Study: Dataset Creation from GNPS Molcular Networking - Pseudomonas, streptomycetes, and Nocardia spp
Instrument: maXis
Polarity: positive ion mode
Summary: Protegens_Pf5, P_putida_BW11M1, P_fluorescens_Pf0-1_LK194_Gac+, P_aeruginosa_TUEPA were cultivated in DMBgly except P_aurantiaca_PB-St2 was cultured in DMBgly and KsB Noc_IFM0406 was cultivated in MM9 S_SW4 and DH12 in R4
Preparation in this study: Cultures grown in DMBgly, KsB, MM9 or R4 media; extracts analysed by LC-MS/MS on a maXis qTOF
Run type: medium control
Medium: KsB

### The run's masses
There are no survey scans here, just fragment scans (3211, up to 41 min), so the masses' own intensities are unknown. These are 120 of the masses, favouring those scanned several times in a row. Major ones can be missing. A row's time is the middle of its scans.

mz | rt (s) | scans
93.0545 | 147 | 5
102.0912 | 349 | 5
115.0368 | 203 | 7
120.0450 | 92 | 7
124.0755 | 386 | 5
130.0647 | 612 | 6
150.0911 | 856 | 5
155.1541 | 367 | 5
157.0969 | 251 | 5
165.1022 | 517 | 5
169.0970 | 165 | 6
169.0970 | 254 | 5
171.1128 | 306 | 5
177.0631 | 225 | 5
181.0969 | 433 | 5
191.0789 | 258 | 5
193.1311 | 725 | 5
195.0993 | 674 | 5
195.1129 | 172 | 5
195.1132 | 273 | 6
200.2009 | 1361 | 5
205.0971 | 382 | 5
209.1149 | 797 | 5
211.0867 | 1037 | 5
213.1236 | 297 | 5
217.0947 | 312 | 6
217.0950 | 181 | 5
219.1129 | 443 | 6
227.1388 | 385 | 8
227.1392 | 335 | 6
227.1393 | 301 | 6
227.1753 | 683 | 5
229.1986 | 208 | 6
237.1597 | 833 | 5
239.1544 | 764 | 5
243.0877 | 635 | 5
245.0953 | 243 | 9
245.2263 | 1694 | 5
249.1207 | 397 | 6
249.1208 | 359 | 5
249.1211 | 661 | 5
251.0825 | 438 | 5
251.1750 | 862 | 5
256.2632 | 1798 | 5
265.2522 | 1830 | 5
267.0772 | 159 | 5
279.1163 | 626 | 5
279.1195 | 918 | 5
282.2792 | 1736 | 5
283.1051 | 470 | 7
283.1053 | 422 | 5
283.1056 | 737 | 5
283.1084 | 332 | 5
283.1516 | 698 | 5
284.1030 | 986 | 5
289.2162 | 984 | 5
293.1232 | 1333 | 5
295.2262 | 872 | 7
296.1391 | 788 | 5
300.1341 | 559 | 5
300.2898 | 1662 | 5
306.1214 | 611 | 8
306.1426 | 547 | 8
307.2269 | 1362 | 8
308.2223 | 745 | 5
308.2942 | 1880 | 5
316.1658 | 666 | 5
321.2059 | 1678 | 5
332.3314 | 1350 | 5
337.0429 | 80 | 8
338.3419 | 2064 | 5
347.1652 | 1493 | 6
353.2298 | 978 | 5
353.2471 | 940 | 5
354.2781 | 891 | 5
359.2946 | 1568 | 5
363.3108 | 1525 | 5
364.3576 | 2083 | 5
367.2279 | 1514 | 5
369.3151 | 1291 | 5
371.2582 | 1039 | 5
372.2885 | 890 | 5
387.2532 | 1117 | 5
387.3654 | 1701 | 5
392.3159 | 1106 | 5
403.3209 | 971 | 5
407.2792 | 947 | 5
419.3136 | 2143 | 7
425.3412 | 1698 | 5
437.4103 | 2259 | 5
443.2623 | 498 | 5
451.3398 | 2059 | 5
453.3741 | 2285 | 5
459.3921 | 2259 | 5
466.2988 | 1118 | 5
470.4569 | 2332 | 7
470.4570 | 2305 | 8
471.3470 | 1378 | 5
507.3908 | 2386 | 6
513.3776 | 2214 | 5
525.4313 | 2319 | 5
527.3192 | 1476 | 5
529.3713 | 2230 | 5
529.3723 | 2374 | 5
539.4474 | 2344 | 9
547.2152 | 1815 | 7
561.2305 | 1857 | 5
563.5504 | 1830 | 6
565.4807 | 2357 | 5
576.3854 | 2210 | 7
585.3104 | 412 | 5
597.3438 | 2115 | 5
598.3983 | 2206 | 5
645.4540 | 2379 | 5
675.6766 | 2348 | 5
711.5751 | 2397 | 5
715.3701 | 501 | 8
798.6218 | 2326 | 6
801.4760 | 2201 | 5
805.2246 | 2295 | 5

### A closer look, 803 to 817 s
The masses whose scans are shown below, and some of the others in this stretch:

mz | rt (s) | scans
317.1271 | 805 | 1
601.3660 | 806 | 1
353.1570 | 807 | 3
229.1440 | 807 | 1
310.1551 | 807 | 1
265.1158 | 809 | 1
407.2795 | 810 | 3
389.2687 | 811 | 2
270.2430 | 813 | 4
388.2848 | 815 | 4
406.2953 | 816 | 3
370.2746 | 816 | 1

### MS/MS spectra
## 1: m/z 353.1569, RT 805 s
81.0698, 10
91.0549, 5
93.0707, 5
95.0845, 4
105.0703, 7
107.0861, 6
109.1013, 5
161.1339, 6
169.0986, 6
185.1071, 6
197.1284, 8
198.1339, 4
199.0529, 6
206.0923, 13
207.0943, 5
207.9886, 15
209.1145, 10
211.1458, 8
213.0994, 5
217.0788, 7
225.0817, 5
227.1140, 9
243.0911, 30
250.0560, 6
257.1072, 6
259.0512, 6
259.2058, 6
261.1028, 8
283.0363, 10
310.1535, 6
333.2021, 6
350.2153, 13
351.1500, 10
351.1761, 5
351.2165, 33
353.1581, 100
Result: By mass alone: 109.1013 C8H13+, 107.0861 C8H11+, 105.0703 C8H9+, 93.0707 C7H9+, 91.0549 C7H7+, 81.0698 C6H9+.

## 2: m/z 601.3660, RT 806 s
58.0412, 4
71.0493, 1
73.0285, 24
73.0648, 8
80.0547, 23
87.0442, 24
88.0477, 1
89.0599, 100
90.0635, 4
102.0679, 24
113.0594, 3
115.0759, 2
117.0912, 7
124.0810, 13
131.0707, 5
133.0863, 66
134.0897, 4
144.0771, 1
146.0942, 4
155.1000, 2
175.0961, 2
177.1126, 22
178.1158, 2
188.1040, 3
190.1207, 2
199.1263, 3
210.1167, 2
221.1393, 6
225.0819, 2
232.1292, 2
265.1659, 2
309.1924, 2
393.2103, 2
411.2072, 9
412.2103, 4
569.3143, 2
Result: By mass alone: 133.0863 C6H13O3+, 117.0912 C6H13O2+, 89.0599 C4H9O2+, 87.0442 C4H7O2+, 73.0648 C4H9O+, 73.0285 C3H5O2+. Often a marker: 133.0863 (polyethylene glycol unit), 89.0599 (polyethylene glycol unit); isomers are possible.

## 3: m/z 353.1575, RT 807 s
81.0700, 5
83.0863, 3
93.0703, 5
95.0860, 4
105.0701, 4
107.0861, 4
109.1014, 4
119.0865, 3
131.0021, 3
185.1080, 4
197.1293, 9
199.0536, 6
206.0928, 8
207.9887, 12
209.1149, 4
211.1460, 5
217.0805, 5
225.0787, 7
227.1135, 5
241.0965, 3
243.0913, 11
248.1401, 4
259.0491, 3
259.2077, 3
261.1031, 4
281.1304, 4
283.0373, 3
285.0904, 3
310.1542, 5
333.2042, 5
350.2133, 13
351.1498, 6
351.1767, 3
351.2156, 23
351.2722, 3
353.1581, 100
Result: By mass alone: 119.0865 C9H11+, 109.1014 C8H13+, 107.0861 C8H11+, 105.0701 C8H9+, 95.0860 C7H11+, 93.0703 C7H9+, 83.0863 C6H11+, 81.0700 C6H9+.

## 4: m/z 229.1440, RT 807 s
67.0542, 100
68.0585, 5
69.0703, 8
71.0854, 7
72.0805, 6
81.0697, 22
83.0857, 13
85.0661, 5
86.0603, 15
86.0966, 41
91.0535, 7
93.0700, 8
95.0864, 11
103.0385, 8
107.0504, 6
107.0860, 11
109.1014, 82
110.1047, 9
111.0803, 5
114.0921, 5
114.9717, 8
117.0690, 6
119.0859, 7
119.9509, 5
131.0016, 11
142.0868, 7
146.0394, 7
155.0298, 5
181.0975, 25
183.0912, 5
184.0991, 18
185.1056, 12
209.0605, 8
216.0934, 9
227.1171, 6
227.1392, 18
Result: Losses from the precursor: C6H10O4 to 83.0857. By mass alone: 109.1014 C8H13+, 107.0860 C8H11+, 103.0385 C4H7O3+, 95.0864 C7H11+, 93.0700 C7H9+, 86.0966 C5H12N+, 83.0857 C6H11+, 81.0697 C6H9+, 72.0805 C4H10N+, 71.0854 C5H11+, 69.0703 C5H9+, 67.0542 C5H7+. Often a marker: 86.0966 (leucine or isoleucine immonium); isomers are possible. Tentative formulas, best first: C13H17N4+ 0.12.

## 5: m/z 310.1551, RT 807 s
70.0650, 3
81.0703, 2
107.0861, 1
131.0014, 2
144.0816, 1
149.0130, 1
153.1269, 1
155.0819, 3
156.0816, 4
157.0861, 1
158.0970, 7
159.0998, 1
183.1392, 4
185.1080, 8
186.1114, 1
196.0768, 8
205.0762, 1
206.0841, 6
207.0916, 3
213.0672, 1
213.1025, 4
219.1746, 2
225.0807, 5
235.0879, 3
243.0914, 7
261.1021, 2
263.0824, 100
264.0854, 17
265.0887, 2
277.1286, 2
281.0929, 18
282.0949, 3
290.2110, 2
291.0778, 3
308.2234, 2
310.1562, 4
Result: Ion C18H20N3O2+, likely [M+H]+ of C18H19N3O2; structure open. Some main peaks are unassigned, so the spectrum may be mixed.

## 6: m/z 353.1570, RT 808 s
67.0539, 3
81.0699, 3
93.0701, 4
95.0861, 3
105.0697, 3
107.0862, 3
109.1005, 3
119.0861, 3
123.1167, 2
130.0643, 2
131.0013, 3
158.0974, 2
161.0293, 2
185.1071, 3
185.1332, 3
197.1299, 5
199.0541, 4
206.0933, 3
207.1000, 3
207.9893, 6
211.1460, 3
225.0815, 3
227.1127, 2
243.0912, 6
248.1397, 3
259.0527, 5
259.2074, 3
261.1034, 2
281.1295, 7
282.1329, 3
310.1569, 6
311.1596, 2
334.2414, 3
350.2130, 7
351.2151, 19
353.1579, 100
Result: Losses from the precursor: C6H10O4 to 207.1000. By mass alone: 123.1167 C9H15+, 119.0861 C9H11+, 107.0862 C8H11+, 105.0697 C8H9+, 95.0861 C7H11+, 93.0701 C7H9+, 81.0699 C6H9+, 67.0539 C5H7+.

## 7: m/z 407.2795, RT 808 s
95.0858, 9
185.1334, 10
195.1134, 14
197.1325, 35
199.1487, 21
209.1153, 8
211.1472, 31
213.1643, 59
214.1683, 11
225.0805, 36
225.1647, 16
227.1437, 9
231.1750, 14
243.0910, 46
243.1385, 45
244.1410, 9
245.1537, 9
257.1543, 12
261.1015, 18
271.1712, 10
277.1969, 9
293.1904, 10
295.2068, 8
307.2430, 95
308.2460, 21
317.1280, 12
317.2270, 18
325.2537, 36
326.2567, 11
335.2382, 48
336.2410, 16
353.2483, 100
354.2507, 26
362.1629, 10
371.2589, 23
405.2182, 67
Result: [M+H]+ of C24H38O5; probably 3-alpha-7-beta-12-keto, CC(CCC(=O)O)C1CCC2C3C(O)CC4CC(O)CCC4(C)C3CC(=O)C12C or a near isomer. (p = 0.90). Class: Steroids and steroid derivatives.
Ranked candidates for C24H38O5 [M+H]+: 3-alpha-7-beta-12-keto, CC(CCC(=O)O)C1CCC2C3C(O)CC4CC(O)CCC4(C)C3CC(=O)C12C 38%; CC(CCC(=O)O)C1CC(=O)C2C3CCC4CC(O)CCC4(C)C3CC(O)C12C 3%; none of these 59%
Assigned peaks: 371.2589 C24H35O3+ (2 H2O lost); 353.2483 C24H33O2+ (3 H2O lost); 335.2382 C24H31O+; 325.2537 C23H33O+; 317.2270 C24H29+; 307.2430 C23H31+; 295.2068 C21H27O+; 293.1904 C21H25O+; 277.1969 C21H25+; 245.1537 C16H21O2+ (C8H18O3 lost); 231.1750 C16H23O+ (C8H16O4 lost); 213.1643 C16H21+ (C8H18O5 lost); 199.1487 C15H19+; 197.1325 C15H17+; 185.1334 C14H17+; 95.0858 C7H11+

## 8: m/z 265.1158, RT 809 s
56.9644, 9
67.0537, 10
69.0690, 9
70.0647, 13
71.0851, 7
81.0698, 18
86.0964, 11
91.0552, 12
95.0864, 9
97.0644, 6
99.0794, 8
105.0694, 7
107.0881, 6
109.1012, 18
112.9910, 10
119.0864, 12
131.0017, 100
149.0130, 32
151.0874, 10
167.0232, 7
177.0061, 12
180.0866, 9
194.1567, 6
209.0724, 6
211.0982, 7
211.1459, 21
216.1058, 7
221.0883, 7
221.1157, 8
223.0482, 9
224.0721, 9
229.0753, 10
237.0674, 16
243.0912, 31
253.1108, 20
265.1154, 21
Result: By mass alone: 151.0874 C8H11N2O+, 109.1012 C8H13+, 105.0694 C8H9+, 95.0864 C7H11+, 91.0552 C7H7+, 86.0964 C5H12N+, 81.0698 C6H9+, 71.0851 C5H11+, 70.0647 C4H8N+, 67.0537 C5H7+.

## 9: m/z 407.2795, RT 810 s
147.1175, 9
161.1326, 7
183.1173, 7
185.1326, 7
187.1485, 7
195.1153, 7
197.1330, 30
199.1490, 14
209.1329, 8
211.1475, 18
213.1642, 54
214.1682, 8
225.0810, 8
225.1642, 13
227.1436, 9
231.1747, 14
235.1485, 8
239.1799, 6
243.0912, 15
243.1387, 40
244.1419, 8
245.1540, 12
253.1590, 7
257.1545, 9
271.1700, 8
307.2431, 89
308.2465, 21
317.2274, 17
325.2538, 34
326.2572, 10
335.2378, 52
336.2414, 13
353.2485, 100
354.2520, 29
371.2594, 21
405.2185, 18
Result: Tentative: 3-alpha-7-beta-12-keto (C24H38O5, [M+H]+), CC(CCC(=O)O)C1CCC2C3C(O)CC4CC(O)CCC4(C)C3CC(=O)C12C, or a close isomer.
Assigned peaks: 371.2594 C24H35O3+ (2 H2O lost); 353.2485 C24H33O2+ (3 H2O lost); 335.2378 C24H31O+; 325.2538 C23H33O+; 317.2274 C24H29+; 307.2431 C23H31+; 245.1540 C16H21O2+ (C8H18O3 lost); 231.1747 C16H23O+ (C8H16O4 lost); 213.1642 C16H21+ (C8H18O5 lost); 209.1329 C16H17+; 199.1490 C15H19+; 197.1330 C15H17+; 187.1485 C14H19+; 185.1326 C14H17+; 183.1173 C14H15+; 161.1326 C12H17+; 147.1175 C11H15+

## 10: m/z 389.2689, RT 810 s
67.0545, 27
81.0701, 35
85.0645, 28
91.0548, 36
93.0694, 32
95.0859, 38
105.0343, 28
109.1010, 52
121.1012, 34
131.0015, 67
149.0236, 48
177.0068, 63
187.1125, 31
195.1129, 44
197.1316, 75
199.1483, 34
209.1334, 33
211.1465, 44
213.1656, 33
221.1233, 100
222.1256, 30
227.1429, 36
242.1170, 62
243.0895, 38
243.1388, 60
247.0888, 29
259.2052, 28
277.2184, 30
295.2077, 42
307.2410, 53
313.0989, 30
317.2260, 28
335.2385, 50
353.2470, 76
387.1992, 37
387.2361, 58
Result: Tentative composition C24H37O4+.

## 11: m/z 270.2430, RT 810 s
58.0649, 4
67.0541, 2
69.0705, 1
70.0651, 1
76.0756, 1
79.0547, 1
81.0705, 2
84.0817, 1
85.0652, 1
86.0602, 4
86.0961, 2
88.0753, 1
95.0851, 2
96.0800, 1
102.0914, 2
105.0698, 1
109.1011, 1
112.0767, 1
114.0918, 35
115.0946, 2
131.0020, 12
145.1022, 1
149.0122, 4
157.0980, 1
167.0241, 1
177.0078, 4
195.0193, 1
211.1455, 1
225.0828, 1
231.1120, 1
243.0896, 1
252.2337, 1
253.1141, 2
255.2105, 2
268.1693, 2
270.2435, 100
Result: Composition C16H32NO2+; not identified further. (p = 0.96).
Assigned peaks: 270.2435 C16H32NO2+ precursor; 114.0918 C6H12NO+ (C10H20O lost); 102.0914 C5H12NO+ (C11H20O lost); 95.0851 C7H11+ (C9H21NO2 lost); 86.0961 C5H12N+ (C11H20O2 lost); 86.0602 C4H8NO+ (C12H24O lost); 81.0705 C6H9+ (C10H23NO2 lost); 67.0541 C5H7+; 58.0649 C3H8N+

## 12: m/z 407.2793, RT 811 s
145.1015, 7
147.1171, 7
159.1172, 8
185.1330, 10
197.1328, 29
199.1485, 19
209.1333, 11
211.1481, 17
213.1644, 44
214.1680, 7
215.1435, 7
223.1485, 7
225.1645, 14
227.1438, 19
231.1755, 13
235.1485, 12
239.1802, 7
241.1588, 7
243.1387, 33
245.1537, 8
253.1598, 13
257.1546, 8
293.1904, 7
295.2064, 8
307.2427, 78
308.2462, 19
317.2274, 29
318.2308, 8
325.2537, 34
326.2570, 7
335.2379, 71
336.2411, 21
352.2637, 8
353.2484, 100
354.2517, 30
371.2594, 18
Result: Formula C24H38O5, ion [M+H]+. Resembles 3-alpha-7-beta-12-keto (CC(CCC(=O)O)C1CCC2C3C(O)CC4CC(O)CCC4(C)C3CC(=O)C12C) but not peak for peak; possibly an isomer.
Assigned peaks: 371.2594 C24H35O3+ (2 H2O lost); 353.2484 C24H33O2+ (3 H2O lost); 335.2379 C24H31O+; 325.2537 C23H33O+; 317.2274 C24H29+; 307.2427 C23H31+; 295.2064 C21H27O+; 245.1537 C16H21O2+ (C8H18O3 lost); 231.1755 C16H23O+ (C8H16O4 lost); 213.1644 C16H21+ (C8H18O5 lost); 211.1481 C16H19+; 209.1333 C16H17+; 199.1485 C15H19+; 197.1328 C15H17+; 185.1330 C14H17+; 159.1172 C12H15+; 147.1171 C11H15+; 145.1015 C11H13+

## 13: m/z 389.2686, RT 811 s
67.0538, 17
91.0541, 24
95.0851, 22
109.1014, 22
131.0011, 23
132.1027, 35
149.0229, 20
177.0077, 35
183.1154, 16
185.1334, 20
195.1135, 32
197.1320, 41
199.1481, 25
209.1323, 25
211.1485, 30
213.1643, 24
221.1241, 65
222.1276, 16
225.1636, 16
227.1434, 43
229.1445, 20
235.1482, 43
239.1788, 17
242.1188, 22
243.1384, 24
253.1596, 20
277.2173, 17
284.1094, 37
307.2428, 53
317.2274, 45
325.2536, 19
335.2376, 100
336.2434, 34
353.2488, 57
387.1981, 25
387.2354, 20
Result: Composition C24H37O4+; not identified further. (p = 1.00). Class: Steroids and steroid derivatives.
Ranked candidates for C24H36O4 [M+H]+: 3,12-Diketocholanic acid, CC(CCC(=O)O)C1CCC2C3CCC4CC(=O)CCC4(C)C3CC(=O)C12C 22%; 9(11),(5beta)-Cholenic acid-3alpha-ol-12-one, CC(CCC(=O)O)C1CCC2C3CCC4CC(O)CCC4(C)C3=CC(=O)C12C 9%; 3alpha-Hydroxy-12-oxo-5beta-chol-8(14)-en-24-oic Acid, CC(CCC(=O)O)C1CCC2=C3CCC4CC(O)CCC4(C)C3CC(=O)C21C 4%; none of these 65%
Assigned peaks: 353.2488 C24H33O2+ (2 H2O lost); 335.2376 C24H31O+ (3 H2O lost); 325.2536 C23H33O+ (CH2O2 + H2O lost); 317.2274 C24H29+; 307.2428 C23H31+; 277.2173 C18H29O2+ (C6H8O2 lost); 243.1384 C16H19O2+ (C8H18O2 lost); 239.1788 C18H23+ (C6H14O4 lost); 229.1445 C12H21O4+ (C12H16 lost); 227.1434 C16H19O+ (C8H18O3 lost); 225.1636 C17H21+ (C7H16O4 lost); 213.1643 C16H21+ (C8H16O4 lost); 211.1485 C16H19+ (C8H18O4 lost); 209.1323 C16H17+; 199.1481 C15H19+ (C9H18O4 lost); 197.1320 C15H17+ (C9H20O4 lost); 185.1334 C14H17+; 149.0229 C8H5O3+; 109.1014 C8H13+; 95.0851 C7H11+; 91.0541 C7H7+; 67.0538 C5H7+

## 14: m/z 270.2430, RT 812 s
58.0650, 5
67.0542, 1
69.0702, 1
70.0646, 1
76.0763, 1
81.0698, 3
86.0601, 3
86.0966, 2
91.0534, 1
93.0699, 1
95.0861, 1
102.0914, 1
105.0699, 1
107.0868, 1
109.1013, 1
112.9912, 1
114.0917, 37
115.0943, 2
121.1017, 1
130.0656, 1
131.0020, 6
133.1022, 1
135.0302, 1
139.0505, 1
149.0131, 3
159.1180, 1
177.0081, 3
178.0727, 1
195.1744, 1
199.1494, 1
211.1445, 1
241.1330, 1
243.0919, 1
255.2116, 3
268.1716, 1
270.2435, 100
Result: Composition C16H32NO2+; not identified further. (p = 0.96).
Assigned peaks: 270.2435 C16H32NO2+ precursor; 114.0917 C6H12NO+ (C10H20O lost); 86.0966 C5H12N+ (C11H20O2 lost); 86.0601 C4H8NO+ (C12H24O lost); 81.0698 C6H9+ (C10H23NO2 lost); 58.0650 C3H8N+

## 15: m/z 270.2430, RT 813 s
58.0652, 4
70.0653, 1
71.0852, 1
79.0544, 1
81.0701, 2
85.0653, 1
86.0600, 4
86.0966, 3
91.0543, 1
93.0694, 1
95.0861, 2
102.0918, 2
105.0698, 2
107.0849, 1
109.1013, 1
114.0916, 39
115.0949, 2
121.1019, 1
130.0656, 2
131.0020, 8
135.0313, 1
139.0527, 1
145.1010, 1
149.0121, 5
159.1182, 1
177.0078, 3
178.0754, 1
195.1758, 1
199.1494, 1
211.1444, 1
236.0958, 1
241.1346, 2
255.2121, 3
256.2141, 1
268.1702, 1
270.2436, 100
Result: Composition C16H32NO2+; not identified further. (p = 0.96).
Assigned peaks: 270.2436 C16H32NO2+ precursor; 114.0916 C6H12NO+ (C10H20O lost); 105.0698 C8H9+; 102.0918 C5H12NO+ (C11H20O lost); 95.0861 C7H11+ (C9H21NO2 lost); 86.0966 C5H12N+ (C11H20O2 lost); 86.0600 C4H8NO+ (C12H24O lost); 81.0701 C6H9+ (C10H23NO2 lost); 58.0652 C3H8N+

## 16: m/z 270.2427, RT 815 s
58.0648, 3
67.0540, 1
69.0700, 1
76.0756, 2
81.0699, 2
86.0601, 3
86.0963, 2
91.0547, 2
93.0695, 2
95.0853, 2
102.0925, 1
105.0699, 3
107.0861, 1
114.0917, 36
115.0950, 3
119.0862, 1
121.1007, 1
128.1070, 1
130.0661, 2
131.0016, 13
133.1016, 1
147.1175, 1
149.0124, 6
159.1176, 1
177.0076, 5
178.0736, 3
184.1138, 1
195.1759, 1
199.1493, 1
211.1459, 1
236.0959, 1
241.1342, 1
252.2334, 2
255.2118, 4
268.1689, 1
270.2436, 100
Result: Composition C16H32NO2+; not identified further. (p = 0.96).
Assigned peaks: 270.2436 C16H32NO2+ precursor; 252.2334 C16H30NO+ (H2O lost); 133.1016 C10H13+; 114.0917 C6H12NO+ (C10H20O lost); 105.0699 C8H9+; 95.0853 C7H11+ (C9H21NO2 lost); 93.0695 C7H9+; 91.0547 C7H7+; 86.0963 C5H12N+ (C11H20O2 lost); 86.0601 C4H8NO+ (C12H24O lost); 81.0699 C6H9+ (C10H23NO2 lost); 76.0756 C3H10NO+ (C13H22O lost); 58.0648 C3H8N+

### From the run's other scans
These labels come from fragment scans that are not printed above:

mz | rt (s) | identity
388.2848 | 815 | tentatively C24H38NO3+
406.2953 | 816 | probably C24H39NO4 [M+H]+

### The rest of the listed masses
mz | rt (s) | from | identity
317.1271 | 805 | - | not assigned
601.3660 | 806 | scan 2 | not assigned
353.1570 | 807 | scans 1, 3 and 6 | not assigned
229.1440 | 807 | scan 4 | not assigned
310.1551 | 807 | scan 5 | probably C18H19N3O2 [M+H]+ (the spectrum may be mixed)
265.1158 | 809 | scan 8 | not assigned
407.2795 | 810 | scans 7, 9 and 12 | likely 3-alpha-7-beta-12-keto or an isomer, C24H38O5 [M+H]+
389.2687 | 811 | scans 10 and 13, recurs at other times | tentatively C24H37O4+ (perhaps background, or a peak's tail)
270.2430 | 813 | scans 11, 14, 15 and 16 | C16H32NO2+
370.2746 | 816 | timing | probably [M+H-2H2O]+ of the molecule that gives 406.2953 (C24H39NO4)

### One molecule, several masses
- At 816 s, 2 masses probably come from one molecule, C24H39NO4: 406.2953 [M+H]+ and 370.2746 [M+H-2H2O]+.